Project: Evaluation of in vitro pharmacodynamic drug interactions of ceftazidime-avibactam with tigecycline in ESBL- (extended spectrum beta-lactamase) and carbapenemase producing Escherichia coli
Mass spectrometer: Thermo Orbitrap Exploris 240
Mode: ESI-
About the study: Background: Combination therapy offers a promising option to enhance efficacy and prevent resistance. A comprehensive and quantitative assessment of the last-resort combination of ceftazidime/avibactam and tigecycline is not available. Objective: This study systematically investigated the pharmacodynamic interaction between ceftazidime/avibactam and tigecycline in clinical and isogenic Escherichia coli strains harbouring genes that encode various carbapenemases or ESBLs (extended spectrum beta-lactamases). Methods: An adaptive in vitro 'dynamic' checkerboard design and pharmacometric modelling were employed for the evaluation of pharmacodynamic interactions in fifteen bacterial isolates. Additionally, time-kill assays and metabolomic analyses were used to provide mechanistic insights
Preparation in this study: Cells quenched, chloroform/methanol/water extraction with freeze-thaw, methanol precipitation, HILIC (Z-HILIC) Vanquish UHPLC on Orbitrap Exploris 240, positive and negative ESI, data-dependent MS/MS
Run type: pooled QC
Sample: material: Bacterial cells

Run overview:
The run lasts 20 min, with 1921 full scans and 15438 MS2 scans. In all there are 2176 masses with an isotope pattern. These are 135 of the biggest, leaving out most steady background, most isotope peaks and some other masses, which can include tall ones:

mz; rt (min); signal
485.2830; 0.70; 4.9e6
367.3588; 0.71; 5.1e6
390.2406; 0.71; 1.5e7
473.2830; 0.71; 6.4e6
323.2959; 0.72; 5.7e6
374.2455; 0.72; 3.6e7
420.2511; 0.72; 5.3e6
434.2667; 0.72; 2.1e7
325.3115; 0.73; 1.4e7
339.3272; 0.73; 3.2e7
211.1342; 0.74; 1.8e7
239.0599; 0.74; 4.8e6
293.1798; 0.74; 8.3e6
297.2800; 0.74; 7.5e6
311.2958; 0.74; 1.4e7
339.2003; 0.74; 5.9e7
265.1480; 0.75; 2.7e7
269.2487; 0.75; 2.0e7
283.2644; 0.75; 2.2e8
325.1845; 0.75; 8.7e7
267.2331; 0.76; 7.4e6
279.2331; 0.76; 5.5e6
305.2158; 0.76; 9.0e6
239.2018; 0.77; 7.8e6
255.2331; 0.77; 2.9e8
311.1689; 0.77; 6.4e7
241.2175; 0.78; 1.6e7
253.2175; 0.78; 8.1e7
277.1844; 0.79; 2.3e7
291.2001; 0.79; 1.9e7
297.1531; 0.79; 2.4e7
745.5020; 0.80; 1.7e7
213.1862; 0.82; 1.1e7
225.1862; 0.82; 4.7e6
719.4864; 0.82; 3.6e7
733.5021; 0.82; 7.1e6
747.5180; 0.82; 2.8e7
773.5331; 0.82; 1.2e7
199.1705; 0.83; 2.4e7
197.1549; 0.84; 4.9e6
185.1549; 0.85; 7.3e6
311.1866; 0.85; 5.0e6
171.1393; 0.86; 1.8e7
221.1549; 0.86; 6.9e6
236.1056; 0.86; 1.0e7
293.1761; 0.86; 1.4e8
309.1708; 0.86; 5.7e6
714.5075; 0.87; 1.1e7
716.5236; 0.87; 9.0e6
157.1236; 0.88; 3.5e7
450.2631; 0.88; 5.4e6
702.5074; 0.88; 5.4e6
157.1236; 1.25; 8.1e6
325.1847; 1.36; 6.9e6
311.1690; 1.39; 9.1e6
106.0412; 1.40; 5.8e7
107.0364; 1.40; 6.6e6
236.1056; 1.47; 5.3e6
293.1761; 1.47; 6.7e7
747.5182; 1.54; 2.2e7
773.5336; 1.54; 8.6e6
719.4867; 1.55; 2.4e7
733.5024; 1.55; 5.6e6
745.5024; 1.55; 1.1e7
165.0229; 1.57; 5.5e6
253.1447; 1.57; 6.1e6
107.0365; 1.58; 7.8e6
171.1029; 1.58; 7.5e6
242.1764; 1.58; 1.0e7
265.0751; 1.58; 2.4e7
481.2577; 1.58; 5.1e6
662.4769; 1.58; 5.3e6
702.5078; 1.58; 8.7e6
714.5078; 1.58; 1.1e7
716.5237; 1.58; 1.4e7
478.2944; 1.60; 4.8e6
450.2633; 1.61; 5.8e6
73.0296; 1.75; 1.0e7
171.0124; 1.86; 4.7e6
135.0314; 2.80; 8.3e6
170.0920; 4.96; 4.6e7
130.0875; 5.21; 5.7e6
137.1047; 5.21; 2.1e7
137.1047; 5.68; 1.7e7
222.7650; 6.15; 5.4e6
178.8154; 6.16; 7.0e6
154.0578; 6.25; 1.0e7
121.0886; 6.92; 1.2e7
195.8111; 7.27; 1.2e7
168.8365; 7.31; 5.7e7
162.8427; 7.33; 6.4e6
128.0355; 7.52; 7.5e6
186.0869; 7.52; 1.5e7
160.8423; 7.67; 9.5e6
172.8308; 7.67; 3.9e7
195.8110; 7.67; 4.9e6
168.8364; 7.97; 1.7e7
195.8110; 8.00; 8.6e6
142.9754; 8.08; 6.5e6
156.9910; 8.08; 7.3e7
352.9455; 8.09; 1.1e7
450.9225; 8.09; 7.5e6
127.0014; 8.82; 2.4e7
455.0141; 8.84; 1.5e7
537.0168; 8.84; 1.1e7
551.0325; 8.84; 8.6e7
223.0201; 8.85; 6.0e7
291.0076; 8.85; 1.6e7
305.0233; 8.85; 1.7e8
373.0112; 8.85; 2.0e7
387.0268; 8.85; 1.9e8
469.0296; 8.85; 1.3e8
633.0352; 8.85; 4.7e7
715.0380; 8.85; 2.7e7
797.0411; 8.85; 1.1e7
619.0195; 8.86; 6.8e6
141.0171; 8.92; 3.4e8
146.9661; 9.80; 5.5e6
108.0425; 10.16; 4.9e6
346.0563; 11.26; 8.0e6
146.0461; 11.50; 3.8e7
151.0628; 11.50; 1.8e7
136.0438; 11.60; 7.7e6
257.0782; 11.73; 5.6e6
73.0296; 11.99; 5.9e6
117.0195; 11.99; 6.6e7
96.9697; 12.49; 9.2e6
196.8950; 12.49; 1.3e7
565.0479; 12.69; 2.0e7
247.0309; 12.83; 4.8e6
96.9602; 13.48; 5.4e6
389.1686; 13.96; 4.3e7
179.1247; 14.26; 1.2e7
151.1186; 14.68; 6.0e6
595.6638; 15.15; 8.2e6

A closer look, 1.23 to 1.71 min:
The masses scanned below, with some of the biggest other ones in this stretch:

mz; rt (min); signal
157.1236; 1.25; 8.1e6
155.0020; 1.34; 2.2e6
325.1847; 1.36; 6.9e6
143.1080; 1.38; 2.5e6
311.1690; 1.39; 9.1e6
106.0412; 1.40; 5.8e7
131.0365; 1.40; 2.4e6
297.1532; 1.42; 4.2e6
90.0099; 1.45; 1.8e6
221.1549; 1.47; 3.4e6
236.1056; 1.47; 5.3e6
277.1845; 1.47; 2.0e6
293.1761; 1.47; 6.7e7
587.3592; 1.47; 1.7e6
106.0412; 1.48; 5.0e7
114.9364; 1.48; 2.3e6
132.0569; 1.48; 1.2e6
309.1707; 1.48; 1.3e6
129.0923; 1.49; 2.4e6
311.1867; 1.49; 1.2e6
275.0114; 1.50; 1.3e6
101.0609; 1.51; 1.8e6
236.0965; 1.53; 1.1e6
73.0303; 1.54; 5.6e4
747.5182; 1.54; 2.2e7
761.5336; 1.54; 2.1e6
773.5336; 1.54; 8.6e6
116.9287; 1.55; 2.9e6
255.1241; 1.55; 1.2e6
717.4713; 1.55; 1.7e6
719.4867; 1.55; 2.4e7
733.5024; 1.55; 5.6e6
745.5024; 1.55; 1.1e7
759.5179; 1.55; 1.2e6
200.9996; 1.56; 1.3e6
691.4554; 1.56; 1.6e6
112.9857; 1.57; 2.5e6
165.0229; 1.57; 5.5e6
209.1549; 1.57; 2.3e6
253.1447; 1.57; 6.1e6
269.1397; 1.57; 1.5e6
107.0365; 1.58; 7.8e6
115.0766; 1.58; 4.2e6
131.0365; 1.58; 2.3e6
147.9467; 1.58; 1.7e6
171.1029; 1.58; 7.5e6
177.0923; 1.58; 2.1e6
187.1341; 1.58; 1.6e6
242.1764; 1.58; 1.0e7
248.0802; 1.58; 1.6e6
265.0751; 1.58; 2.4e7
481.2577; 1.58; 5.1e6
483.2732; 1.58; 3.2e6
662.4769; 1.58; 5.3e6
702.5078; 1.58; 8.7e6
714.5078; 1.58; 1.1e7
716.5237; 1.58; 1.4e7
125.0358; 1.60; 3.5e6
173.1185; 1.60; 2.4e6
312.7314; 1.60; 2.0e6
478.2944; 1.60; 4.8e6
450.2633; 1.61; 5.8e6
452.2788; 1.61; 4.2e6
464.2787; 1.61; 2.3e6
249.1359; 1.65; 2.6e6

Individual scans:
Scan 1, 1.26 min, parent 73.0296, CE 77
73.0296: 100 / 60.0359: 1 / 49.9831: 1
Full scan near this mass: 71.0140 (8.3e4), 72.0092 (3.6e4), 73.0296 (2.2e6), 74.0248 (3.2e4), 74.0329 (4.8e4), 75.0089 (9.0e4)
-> Composition C3H5O2-; not identified further. This scan alone may not settle the call.

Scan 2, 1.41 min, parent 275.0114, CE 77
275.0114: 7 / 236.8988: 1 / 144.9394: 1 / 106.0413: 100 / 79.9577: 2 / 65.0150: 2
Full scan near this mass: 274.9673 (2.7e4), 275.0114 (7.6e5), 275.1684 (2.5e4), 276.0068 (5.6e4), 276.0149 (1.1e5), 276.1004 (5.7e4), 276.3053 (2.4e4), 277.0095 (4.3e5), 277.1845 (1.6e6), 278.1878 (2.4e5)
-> Formula candidates: C9H9Cl2N4O2- 0.33.

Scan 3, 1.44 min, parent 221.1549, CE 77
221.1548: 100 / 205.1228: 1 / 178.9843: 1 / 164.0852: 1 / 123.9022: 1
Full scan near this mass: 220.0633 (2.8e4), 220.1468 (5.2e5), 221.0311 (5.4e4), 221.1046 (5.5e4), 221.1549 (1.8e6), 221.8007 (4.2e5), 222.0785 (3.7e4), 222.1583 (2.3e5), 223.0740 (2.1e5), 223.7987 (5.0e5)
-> Composition C14H21O2-; not identified further. Likely class: Benzene and substituted derivatives. Possibly formed in the source.
Peak formulas, by exact mass:
164.0852 C10H12O2-•
205.1228 C13H17O2- (loss of CH4)
221.1548 C14H21O2- (precursor)

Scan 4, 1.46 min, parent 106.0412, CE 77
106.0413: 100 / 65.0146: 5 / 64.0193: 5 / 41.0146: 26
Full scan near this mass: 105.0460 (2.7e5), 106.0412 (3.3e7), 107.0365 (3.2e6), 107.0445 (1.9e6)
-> C5H4N3-; most likely C5H5N3 as [M-H]-. No structure assigned.
Possible structures for C5H5N3 [M-H]- (probability):
11% 5-ethynyl-1H-imidazol-2-amine, C#Cc1cnc(N)[nH]1
4% CC(CC#N)=NC#N (in silico)
85% none of these
Peak formulas, by exact mass:
64.0193 C4H2N- (loss of CH2N2)
65.0146 C3HN2- (loss of C2H3N)
106.0413 C5H4N3- (precursor)

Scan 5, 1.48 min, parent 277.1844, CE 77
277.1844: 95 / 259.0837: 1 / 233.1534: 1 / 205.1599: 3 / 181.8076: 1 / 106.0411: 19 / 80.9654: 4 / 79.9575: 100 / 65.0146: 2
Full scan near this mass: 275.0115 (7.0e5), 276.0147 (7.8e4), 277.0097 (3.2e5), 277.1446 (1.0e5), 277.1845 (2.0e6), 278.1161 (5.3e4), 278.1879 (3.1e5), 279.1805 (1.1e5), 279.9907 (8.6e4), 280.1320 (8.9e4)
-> C14H29O3S-; most likely C14H30O3S as [M-H]-. No structure assigned. Likely class: Organic sulfonic acids and derivatives.
Possible structures for C14H30O3S [M-H]- (probability):
46% tetradecane-1-sulfonic acid, CCCCCCCCCCCCCCS(=O)(=O)O
3% tetradecane-6-sulfonic acid, CCCCCCCCC(CCCCC)S(=O)(=O)O
3% tetradecane-5-sulfonic acid, CCCCCCCCCC(CCCC)S(=O)(=O)O
48% none of these

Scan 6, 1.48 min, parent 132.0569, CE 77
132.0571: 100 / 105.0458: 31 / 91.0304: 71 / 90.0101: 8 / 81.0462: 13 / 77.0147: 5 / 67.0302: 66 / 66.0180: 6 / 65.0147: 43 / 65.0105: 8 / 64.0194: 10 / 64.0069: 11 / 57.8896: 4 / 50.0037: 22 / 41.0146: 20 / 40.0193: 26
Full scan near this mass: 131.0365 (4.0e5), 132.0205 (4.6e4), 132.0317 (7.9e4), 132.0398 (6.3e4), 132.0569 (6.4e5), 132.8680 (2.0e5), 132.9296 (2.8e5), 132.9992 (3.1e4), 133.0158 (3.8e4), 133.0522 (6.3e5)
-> Composition C7H6N3-; not identified further.
Peak formulas, by exact mass:
40.0193 C2H2N- (loss of C5H4N2)
50.0037 C3N- (loss of C4H6N2)
64.0069 C3N2-•
64.0194 C4H2N- (loss of C3H4N2)
65.0147 C3HN2- (loss of C4H5N)
67.0302 C3H3N2- (loss of C4H3N)
77.0147 C4HN2- (loss of C3H5N)
90.0101 C4N3- (loss of C3H6)
91.0304 C5H3N2- (loss of C2H3N)
105.0458 C6H5N2- (loss of HCN)
132.0571 C7H6N3- (precursor)

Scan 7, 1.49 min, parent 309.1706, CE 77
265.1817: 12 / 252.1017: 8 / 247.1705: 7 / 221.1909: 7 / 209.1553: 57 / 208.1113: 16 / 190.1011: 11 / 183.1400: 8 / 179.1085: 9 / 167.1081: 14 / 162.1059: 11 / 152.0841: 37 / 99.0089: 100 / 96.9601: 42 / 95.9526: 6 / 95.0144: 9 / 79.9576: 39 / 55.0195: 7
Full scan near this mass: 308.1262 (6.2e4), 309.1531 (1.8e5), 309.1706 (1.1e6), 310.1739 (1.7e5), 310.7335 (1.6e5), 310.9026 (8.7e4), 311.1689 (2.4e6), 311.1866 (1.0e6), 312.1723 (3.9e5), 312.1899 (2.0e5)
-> Ion formula probably C17H25O5-. This scan alone may not settle the call.
Peak formulas, by exact mass:
55.0195 C3H3O-
95.0144 C5H3O2-
99.0089 C4H3O3-
152.0841 C9H12O2-•
162.1059 C11H14O-•
167.1081 C10H15O2- (loss of C7H10O3)
179.1085 C11H15O2- (loss of C6H10O3)
183.1400 C11H19O2- (loss of C6H6O3)
208.1113 C12H16O3-•
209.1553 C13H21O2- (loss of C4H4O3)
221.1909 C15H25O- (loss of C2O4)
247.1705 C16H23O2- (loss of CH2O3)
265.1817 C16H25O3- (loss of CO2)

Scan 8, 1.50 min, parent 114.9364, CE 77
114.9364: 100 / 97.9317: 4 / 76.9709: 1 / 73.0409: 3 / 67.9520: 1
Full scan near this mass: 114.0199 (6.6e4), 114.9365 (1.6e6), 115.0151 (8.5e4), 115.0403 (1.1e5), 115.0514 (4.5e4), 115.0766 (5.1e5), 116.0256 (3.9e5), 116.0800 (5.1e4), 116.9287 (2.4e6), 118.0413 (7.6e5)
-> Likely inorganic or metal-containing ion.

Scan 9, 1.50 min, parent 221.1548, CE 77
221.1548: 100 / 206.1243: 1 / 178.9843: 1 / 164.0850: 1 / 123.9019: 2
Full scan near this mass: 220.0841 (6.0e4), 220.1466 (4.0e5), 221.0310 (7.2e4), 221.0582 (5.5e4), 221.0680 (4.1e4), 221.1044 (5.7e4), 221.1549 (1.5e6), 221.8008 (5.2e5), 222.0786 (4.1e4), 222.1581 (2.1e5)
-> Composition C14H21O2-; not identified further. Possibly formed in the source.

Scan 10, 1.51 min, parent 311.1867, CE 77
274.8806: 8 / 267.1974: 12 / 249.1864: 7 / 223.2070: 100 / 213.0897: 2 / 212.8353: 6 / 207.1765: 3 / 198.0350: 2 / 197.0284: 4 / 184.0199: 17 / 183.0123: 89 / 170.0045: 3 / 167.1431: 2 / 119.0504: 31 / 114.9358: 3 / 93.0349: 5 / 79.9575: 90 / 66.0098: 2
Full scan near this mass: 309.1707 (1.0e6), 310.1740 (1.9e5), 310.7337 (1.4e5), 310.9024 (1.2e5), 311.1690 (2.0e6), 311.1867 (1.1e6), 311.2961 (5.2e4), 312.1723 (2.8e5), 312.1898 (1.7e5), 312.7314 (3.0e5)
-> C17H27O5-; most likely C17H28O5 as [M-H]-. No structure assigned. The spectrum may be mixed.

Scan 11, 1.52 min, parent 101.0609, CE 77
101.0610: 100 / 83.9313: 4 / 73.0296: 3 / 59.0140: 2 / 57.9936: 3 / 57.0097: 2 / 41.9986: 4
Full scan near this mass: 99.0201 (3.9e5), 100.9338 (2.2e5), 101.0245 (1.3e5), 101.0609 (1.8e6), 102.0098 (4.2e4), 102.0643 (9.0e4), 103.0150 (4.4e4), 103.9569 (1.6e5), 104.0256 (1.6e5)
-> C5H9O2-; most likely C5H10O2 as [M-H]-. No structure assigned.

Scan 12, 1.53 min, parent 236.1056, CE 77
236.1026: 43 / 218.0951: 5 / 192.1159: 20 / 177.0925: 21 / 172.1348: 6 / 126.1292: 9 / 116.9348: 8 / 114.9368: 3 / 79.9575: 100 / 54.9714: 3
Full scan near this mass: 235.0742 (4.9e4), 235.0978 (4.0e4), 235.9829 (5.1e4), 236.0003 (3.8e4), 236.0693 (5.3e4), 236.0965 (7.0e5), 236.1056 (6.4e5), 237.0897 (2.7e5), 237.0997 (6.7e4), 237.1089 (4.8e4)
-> Not annotated. The spectrum may be mixed.

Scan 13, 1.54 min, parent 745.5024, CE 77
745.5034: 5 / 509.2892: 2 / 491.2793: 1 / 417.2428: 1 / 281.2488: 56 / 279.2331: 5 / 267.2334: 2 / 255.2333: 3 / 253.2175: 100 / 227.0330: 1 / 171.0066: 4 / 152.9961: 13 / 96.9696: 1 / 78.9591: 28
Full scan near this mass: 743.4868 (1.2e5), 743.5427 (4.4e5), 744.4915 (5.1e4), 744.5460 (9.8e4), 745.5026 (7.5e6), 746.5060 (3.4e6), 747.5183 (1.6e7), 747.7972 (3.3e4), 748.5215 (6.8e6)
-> Lipid: PG 16:1_18:1 (C40H75O10P, [M-H]-). Double-bond positions are not determined.
Peak formulas, by exact mass:
78.9591 O3P-
152.9961 C3H6O5P-
171.0066 C3H8O6P-
253.2175 C16H29O2-
279.2331 C18H31O2-
281.2488 C18H33O2-
745.5034 C40H74O10P- (precursor)

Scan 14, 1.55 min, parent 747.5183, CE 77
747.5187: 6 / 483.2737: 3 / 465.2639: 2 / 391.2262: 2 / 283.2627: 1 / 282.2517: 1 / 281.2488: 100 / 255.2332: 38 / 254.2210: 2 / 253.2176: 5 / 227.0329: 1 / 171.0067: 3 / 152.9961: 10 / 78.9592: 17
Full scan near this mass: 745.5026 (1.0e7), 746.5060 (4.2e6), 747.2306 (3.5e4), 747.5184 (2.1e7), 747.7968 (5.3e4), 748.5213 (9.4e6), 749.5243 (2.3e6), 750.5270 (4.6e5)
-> Level 3: PG 16:0_18:1 | C40H77O10P | [M-H]-. Chain lengths come from the fragments; sn-positions and double-bond positions are open.
Peak formulas, by exact mass:
78.9592 O3P-
152.9961 C3H6O5P-
253.2176 C16H29O2-
255.2332 C16H31O2-
281.2488 C18H33O2-
747.5187 C40H76O10P- (precursor)

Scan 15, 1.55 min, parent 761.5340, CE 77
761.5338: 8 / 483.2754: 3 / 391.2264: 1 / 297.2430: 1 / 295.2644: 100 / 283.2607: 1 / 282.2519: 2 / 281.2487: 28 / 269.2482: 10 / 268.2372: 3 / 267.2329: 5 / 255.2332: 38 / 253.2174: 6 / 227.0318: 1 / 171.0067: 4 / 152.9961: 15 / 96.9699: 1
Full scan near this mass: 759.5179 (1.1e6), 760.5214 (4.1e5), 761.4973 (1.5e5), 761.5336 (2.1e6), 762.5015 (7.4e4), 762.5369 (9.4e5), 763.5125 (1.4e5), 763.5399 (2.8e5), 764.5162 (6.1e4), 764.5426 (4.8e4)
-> Level 3: PG 16:0_19:1 | C41H79O10P | [M-H]-.
Peak formulas, by exact mass:
152.9961 C3H6O5P-
171.0067 C3H8O6P-
253.2174 C16H29O2-
255.2332 C16H31O2-
267.2329 C17H31O2-
269.2482 C17H33O2-
281.2487 C18H33O2-
295.2644 C19H35O2-
761.5338 C41H78O10P- (precursor)

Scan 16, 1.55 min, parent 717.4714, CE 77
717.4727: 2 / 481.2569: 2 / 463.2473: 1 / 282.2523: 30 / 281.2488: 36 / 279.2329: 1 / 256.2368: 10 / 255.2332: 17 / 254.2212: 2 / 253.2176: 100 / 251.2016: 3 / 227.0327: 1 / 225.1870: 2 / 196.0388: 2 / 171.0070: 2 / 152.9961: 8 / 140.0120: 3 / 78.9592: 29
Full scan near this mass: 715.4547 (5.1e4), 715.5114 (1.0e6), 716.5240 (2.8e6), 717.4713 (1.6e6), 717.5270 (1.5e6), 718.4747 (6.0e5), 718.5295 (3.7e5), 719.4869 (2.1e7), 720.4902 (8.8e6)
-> Lipid: PG 16:1_16:1 (C38H71O10P, [M-H]-). Chain lengths come from the fragments; sn-positions and double-bond positions are open.
Peak formulas, by exact mass:
78.9592 O3P-
152.9961 C3H6O5P-
253.2176 C16H29O2-
255.2332 C16H31O2-
281.2488 C18H33O2-
717.4727 C38H70O10P- (precursor)

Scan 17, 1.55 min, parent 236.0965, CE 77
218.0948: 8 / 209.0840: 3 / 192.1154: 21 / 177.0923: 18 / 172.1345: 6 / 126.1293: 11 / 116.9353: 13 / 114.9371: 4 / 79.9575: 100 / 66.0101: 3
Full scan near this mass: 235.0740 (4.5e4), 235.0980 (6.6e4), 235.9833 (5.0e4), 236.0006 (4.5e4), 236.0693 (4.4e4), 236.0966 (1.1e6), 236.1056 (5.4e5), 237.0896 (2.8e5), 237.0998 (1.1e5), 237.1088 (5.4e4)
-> Formula candidates: C9H18NO4S- 0.59. If right, neutral C9H19NO4S, [M-H]-. Under C9H18NO4S-: assigned product ions: 172.1345 C9H18NO2-, 126.1293 C8H16N-.

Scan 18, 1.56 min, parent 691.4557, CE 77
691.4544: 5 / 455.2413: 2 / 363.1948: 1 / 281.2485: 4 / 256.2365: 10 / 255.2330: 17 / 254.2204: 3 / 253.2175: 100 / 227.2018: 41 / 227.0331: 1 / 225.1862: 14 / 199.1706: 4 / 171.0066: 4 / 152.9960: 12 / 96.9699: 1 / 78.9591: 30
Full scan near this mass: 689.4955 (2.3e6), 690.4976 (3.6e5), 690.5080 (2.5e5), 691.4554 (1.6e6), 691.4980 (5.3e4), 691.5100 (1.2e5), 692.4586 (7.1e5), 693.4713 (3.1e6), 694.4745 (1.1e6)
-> Lipid: PG 30:1 (C36H69O10P, [M-H]-).
Peak formulas, by exact mass:
78.9591 O3P-
152.9960 C3H6O5P-
171.0066 C3H8O6P-
225.1862 C14H25O2-
227.2018 C14H27O2-
253.2175 C16H29O2-
255.2330 C16H31O2-
281.2485 C18H33O2-
691.4544 C36H68O10P- (precursor)

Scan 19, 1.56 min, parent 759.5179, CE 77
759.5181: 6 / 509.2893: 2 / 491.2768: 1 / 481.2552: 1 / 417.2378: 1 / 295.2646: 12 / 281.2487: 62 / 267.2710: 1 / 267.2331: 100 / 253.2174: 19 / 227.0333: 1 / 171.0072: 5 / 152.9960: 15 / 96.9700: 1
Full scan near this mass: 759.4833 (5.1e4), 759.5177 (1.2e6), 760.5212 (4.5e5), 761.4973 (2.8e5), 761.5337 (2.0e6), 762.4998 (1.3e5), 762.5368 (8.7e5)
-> Lipid: PG 17:1_18:1 (C41H77O10P, [M-H]-).
Peak formulas, by exact mass:
152.9960 C3H6O5P-
171.0072 C3H8O6P-
253.2174 C16H29O2-
267.2331 C17H31O2-
281.2487 C18H33O2-
295.2646 C19H35O2-
759.5181 C41H76O10P- (precursor)

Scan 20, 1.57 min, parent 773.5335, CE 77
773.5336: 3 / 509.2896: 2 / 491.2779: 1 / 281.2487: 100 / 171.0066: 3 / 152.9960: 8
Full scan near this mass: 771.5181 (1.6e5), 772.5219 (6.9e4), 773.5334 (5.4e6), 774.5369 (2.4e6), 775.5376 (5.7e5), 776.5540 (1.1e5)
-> [M-H]- of PG 18:1_18:1, C42H79O10P (rule-based lipid annotation). Chain lengths come from the fragments; sn-positions and double-bond positions are open.
Peak formulas, by exact mass:
152.9960 C3H6O5P-
281.2487 C18H33O2-
773.5336 C42H78O10P- (precursor)

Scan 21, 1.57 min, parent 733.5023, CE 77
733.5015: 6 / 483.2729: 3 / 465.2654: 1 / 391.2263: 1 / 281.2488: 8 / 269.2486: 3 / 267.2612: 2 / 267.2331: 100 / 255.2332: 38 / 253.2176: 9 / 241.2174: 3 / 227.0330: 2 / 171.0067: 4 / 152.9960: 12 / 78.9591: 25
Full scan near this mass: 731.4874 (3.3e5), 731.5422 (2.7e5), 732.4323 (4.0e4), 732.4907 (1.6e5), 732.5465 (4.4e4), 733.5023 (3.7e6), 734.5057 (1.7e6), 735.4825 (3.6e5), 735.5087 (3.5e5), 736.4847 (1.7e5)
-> Level 3: PG 16:0_17:1 | C39H75O10P | [M-H]-. Double-bond positions are not determined.
Peak formulas, by exact mass:
78.9591 O3P-
152.9960 C3H6O5P-
253.2176 C16H29O2-
255.2332 C16H31O2-
267.2331 C17H31O2-
281.2488 C18H33O2-
733.5015 C39H74O10P- (precursor)

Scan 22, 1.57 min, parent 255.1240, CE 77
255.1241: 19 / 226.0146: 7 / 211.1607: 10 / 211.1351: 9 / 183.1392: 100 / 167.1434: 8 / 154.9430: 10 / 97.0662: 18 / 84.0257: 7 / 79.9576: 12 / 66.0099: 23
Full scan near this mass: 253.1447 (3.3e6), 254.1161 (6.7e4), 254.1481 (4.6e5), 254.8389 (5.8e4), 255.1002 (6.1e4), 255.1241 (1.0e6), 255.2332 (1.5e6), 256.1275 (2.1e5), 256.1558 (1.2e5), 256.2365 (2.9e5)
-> Formula candidates: C13H19O5- 0.39. The spectrum may be mixed.

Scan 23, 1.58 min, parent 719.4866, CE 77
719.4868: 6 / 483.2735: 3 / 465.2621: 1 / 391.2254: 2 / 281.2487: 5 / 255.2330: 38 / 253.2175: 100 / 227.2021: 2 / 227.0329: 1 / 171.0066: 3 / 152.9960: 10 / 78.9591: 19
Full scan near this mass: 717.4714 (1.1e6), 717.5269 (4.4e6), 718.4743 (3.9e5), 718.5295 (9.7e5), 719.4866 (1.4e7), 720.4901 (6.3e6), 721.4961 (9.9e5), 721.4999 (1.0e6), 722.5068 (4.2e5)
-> phosphatidylglycerol (or its isomer BMP); PG 16:0_16:1; C38H73O10P; [M-H]-.
Peak formulas, by exact mass:
78.9591 O3P-
152.9960 C3H6O5P-
253.2175 C16H29O2-
255.2330 C16H31O2-
281.2487 C18H33O2-
719.4868 C38H72O10P- (precursor)

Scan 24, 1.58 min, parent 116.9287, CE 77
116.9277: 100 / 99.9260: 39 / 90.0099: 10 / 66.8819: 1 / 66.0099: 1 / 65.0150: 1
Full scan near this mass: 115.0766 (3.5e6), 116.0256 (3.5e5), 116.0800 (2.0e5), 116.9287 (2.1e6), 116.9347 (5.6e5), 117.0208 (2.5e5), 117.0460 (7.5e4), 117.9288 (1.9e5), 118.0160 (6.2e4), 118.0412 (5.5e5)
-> Likely inorganic or metal-containing ion.

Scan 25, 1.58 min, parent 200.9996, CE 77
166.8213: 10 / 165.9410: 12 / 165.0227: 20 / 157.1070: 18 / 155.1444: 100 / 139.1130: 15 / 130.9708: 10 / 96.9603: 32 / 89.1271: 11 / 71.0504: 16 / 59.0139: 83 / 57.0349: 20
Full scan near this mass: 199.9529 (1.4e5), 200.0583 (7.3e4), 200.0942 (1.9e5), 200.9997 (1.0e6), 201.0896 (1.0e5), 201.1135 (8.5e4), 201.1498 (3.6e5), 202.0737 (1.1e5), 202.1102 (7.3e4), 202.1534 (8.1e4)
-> C5H10ClO4S-; most likely C5H10O4S as [M+Cl]-. No structure assigned. Likely class: Organic sulfuric acids and derivatives. This ion alone may not settle the call.
Peak formulas, by exact mass:
57.0349 C3H5O- (loss of C2H5ClO3S)
59.0139 C2H3O2- (loss of C3H7ClO2S)
71.0504 C4H7O- (loss of CH3ClO3S)
96.9603 HO4S- (loss of C5H9Cl)
165.0227 C5H9O4S- (loss of HCl)

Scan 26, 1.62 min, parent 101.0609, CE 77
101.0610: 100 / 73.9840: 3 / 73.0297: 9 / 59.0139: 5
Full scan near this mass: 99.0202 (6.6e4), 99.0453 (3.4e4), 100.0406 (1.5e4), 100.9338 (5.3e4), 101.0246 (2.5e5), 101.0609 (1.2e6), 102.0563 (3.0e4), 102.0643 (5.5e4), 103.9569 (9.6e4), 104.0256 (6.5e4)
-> C5H9O2-; most likely C5H10O2 as [M-H]-. No structure assigned.
Possible structures for C5H10O2 [M-H]- (probability):
26% 2-methylcyclobutane-1,1-diol, CC1CCC1(O)O
10% Ethyl propionate, CCOC(=O)CC
4% Butyl formate, CCCCOC=O
60% none of these
Peak formulas, by exact mass:
59.0139 C2H3O2- (loss of C3H6)
73.0297 C3H5O2- (loss of C2H4)
101.0610 C5H9O2- (precursor)

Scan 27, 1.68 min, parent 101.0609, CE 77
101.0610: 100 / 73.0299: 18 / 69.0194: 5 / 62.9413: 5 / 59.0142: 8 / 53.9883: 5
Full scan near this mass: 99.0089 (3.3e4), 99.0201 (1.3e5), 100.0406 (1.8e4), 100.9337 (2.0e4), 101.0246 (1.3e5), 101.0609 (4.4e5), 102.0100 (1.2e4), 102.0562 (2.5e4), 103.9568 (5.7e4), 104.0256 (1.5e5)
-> C5H9O2-; most likely C5H10O2 as [M-H]-. No structure assigned.
Possible structures for C5H10O2 [M-H]- (probability):
26% 2-methylcyclobutane-1,1-diol, CC1CCC1(O)O
10% Ethyl propionate, CCOC(=O)CC
64% none of these
Peak formulas, by exact mass:
59.0142 C2H3O2- (loss of C3H6)
73.0299 C3H5O2- (loss of C2H4)
101.0610 C5H9O2- (precursor)

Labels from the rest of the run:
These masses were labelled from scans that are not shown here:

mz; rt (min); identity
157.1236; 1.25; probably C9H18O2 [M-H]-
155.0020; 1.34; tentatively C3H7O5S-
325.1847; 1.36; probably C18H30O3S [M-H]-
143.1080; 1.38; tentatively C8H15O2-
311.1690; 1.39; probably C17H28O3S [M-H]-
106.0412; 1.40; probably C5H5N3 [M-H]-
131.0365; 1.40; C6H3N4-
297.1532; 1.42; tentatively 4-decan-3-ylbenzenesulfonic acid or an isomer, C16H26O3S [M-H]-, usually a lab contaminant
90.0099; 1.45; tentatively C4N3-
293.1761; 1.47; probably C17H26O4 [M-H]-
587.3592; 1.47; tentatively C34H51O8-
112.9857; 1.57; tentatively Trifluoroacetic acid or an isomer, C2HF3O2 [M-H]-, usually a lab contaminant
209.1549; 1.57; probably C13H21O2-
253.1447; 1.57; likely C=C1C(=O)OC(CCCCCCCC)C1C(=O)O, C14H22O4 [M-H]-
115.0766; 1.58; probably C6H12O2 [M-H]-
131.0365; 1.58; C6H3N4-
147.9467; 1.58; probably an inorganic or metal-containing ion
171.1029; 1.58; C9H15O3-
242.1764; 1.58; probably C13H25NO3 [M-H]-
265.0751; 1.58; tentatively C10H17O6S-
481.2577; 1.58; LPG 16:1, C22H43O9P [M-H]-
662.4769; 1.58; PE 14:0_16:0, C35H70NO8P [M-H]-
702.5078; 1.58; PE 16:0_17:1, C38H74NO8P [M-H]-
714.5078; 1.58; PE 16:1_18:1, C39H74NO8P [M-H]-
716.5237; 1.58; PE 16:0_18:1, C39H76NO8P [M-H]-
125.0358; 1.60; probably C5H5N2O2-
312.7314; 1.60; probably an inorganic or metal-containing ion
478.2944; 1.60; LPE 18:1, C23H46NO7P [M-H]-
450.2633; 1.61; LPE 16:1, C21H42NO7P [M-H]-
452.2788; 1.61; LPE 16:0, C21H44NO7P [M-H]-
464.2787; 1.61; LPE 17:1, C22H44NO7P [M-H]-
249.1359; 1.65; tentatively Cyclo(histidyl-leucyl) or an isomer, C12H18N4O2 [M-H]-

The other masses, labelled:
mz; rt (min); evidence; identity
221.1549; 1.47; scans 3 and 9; C14H21O2-
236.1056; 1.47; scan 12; not assigned
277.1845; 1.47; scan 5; probably C14H30O3S [M-H]-
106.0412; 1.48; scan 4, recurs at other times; probably C5H5N3 [M-H]- (perhaps background, or a peak's tail)
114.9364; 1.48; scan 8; probably an inorganic or metal-containing ion
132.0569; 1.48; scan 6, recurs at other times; C7H6N3- (perhaps background, or a peak's tail)
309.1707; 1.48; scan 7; tentatively C17H25O5-
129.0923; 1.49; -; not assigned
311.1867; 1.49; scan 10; probably C17H28O5 [M-H]- (the spectrum may be mixed)
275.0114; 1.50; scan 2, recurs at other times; not assigned (perhaps background, or a peak's tail)
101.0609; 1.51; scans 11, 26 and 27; probably C5H10O2 [M-H]-
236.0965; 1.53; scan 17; not assigned
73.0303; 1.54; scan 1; probably C3H5O2-
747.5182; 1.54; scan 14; PG 16:0_18:1 or its isomer BMP, C40H77O10P [M-H]-
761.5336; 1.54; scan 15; PG 16:0_19:1 or its isomer BMP, C41H79O10P [M-H]-
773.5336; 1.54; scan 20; PG 18:1_18:1 or its isomer BMP, C42H79O10P [M-H]-
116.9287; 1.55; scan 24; probably an inorganic or metal-containing ion
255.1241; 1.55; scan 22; not assigned
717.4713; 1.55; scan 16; PG 16:1_16:1 or its isomer BMP, C38H71O10P [M-H]-
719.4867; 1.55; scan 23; PG 16:0_16:1 or its isomer BMP, C38H73O10P [M-H]-
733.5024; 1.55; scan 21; PG 16:0_17:1 or its isomer BMP, C39H75O10P [M-H]-
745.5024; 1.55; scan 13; PG 16:1_18:1 or its isomer BMP, C40H75O10P [M-H]-
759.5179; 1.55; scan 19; PG 17:1_18:1 or its isomer BMP, C41H77O10P [M-H]-
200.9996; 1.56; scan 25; probably C5H10O4S [M+Cl]-
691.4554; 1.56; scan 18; PG 30:1 or its isomer BMP, C36H69O10P [M-H]-
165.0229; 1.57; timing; probably [M-H]- of the molecule that gives 200.9996 (C5H10O4S)
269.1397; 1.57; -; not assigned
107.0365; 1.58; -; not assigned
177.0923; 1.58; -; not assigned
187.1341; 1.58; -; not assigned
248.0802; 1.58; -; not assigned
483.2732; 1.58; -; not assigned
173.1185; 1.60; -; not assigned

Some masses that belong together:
- At 1.56 min, 2 masses probably come from one molecule, C5H10O4S: 200.9996 [M+Cl]- and 165.0229 [M-H]-.